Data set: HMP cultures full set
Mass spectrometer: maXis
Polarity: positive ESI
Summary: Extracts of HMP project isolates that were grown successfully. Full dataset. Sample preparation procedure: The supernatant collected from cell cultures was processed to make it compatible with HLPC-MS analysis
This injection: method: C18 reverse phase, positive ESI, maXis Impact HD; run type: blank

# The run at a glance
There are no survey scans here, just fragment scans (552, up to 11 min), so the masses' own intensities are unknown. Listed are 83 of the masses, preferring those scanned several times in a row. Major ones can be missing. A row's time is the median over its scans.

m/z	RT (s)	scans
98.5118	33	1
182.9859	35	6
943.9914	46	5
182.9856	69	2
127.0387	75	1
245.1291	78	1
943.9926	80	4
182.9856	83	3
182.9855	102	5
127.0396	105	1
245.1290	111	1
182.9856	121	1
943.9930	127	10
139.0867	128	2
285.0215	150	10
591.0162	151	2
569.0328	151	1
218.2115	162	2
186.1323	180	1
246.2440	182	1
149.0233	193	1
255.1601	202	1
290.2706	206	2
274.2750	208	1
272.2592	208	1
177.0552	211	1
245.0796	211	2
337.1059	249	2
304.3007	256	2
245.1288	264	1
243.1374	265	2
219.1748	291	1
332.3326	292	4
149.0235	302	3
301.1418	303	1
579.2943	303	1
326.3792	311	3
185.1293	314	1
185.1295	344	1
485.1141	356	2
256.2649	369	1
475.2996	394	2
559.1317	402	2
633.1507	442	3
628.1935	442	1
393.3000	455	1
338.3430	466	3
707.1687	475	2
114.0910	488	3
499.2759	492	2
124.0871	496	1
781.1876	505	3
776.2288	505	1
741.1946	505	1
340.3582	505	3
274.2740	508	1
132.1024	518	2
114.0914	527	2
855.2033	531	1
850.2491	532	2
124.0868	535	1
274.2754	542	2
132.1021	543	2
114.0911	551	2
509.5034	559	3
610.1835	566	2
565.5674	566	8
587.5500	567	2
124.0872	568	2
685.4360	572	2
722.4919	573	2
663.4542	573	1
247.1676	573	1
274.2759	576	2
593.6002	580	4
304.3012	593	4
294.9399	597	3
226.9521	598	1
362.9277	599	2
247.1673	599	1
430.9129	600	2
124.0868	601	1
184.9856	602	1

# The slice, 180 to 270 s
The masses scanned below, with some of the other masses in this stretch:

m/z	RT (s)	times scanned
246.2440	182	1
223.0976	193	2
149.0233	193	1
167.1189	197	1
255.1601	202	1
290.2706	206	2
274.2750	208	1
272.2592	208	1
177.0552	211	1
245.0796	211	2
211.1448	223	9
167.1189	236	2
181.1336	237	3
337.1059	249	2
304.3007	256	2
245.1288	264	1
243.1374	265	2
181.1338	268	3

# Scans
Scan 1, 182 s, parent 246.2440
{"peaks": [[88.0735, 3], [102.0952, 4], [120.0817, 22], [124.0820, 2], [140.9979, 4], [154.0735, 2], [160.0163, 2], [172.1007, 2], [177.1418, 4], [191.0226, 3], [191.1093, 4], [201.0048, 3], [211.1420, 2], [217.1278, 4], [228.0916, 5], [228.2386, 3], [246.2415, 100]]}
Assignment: Ion formula probably C14H32NO2+. This scan alone may not settle the call.

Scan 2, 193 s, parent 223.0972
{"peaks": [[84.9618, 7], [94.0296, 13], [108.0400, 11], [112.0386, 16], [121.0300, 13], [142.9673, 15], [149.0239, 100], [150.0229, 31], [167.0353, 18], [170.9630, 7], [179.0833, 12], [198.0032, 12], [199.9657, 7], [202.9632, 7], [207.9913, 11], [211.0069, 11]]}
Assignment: C12H15O4+; most likely C12H14O4 as [M+H]+. No structure assigned. Much of the strong signal is not assigned to this ion.

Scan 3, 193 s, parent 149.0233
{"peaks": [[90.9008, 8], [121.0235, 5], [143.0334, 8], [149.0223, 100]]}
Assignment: Ion formula probably C8H5O3+.

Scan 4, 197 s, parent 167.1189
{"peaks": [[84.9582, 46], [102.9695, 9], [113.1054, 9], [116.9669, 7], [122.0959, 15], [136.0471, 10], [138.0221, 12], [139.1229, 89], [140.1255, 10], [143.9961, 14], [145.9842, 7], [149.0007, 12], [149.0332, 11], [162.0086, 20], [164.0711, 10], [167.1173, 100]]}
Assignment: Ion formula probably C9H15N2O+.

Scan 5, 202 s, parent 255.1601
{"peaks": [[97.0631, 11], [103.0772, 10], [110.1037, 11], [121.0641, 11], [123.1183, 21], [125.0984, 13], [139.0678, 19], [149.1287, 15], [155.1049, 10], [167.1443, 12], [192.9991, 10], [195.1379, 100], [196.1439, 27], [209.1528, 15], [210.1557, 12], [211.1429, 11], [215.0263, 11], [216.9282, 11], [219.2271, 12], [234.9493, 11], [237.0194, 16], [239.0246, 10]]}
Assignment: Ion formula probably C14H23O4+.

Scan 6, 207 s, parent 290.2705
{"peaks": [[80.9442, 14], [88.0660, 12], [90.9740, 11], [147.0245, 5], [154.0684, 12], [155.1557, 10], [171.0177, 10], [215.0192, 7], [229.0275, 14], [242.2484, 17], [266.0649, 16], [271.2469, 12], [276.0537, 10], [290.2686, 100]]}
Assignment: Ion formula probably C16H36NO3+. This scan alone may not settle the call.

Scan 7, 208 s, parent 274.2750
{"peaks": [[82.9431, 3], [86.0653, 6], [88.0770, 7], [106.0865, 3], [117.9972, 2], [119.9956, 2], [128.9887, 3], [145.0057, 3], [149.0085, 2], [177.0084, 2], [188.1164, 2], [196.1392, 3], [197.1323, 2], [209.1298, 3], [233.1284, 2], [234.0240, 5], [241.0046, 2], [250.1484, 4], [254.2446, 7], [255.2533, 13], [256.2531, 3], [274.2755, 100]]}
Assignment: Ion formula probably C16H36NO2+.

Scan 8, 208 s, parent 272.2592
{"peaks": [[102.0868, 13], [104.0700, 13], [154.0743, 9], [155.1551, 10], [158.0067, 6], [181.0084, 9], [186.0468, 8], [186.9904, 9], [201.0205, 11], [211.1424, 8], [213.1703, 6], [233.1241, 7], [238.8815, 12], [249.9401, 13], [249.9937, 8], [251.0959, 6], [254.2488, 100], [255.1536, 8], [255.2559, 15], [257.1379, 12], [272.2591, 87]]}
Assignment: Ion formula probably C16H34NO2+.
Candidates for C16H33NO2 [M+H]+, with the chance of each:
3-dehydrohexadecasphinganine, CCCCCCCCCCCCCC(=O)C(N)CO 0.17
other 0.83
Peaks:
104.0700 C4H10NO2+ loss of C12H24
254.2488 C16H32NO+ loss of H2O
272.2591 C16H34NO2+ precursor

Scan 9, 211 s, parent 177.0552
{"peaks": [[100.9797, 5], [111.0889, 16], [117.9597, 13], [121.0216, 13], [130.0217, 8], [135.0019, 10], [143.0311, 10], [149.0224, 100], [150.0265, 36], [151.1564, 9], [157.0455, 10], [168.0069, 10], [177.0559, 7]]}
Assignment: Ion formula C10H9O3+; adduct and structure open. This scan alone may not settle the call.
Candidates for C10H10O4 [M+H-H2O]+, with the chance of each:
Monoethyl phthalate, CCOC(=O)c1ccccc1C(=O)O 0.32
other 0.68
Peaks:
149.0224 C8H5O3+ loss of C2H4
177.0559 C10H9O3+ precursor

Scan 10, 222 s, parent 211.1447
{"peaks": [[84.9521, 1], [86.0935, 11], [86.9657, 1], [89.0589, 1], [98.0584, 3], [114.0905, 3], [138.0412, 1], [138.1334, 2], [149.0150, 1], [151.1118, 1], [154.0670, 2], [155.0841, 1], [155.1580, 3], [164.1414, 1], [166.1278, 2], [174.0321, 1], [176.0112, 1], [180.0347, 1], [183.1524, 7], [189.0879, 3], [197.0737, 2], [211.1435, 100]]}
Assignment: Ion formula probably C11H19N2O2+.

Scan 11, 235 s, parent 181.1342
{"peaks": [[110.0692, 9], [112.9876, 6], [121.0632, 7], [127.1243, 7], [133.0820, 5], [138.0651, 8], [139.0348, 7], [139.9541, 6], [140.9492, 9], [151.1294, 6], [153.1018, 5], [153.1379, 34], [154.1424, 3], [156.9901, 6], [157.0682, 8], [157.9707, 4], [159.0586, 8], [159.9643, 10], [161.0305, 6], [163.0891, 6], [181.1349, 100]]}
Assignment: Precursor loses CO to 153.1379, C2H4 to 153.1018. Small ions: 153.1379 C9H17N2+. No formula scored well. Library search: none.

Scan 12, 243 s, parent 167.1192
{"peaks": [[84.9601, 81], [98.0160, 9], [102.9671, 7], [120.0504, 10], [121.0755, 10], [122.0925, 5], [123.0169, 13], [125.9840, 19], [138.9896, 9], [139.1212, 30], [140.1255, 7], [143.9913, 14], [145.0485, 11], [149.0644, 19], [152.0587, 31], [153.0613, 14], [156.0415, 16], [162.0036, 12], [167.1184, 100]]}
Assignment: Ion formula probably C9H15N2O+. This scan alone may not settle the call. Much of the strong signal is not assigned to this ion.

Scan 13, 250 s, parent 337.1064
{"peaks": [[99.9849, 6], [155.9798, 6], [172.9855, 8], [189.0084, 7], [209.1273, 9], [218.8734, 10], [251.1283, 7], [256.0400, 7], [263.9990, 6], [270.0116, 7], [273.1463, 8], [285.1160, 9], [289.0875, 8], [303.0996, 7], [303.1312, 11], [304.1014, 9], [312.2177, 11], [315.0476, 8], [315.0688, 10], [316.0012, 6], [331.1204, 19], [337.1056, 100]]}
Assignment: Ion formula probably C18H18NaO5+. Another ion of the same compound would help confirm this.

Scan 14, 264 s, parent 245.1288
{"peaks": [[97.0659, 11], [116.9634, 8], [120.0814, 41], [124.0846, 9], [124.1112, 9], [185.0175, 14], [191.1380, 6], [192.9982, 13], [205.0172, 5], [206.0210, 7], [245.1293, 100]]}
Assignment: C14H17N2O2+; most likely C14H16N2O2 as [M+H]+. No structure assigned.

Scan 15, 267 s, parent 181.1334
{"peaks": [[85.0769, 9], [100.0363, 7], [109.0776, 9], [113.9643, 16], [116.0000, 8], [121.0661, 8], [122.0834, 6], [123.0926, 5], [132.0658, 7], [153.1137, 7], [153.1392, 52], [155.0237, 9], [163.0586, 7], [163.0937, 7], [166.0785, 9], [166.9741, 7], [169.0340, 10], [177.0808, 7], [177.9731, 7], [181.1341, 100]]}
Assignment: C10H17N2O+; most likely C10H16N2O as [M+H]+. No structure assigned.

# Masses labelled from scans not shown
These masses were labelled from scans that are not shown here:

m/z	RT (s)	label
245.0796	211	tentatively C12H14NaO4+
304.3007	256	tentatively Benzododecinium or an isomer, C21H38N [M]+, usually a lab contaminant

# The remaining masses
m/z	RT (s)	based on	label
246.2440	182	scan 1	tentatively C14H32NO2+
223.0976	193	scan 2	probably C12H14O4 [M+H]+ (the spectrum may be mixed)
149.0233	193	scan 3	tentatively C8H5O3+
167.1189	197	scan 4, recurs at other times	tentatively C9H15N2O+ (perhaps background, or a peak's tail)
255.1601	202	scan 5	tentatively C14H23O4+
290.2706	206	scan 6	tentatively C16H36NO3+
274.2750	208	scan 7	tentatively C16H36NO2+
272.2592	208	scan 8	tentatively C16H34NO2+
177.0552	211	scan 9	probably C10H9O3+
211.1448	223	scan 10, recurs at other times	tentatively C11H19N2O2+ (perhaps background, or a peak's tail)
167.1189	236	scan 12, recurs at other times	tentatively C9H15N2O+ (the spectrum may be mixed) (perhaps background, or a peak's tail)
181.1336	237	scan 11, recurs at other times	unassigned (perhaps background, or a peak's tail)
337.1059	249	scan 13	tentatively C18H18NaO5+
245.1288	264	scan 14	probably C14H16N2O2 [M+H]+
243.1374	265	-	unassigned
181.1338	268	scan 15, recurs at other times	probably C10H16N2O [M+H]+ (perhaps background, or a peak's tail)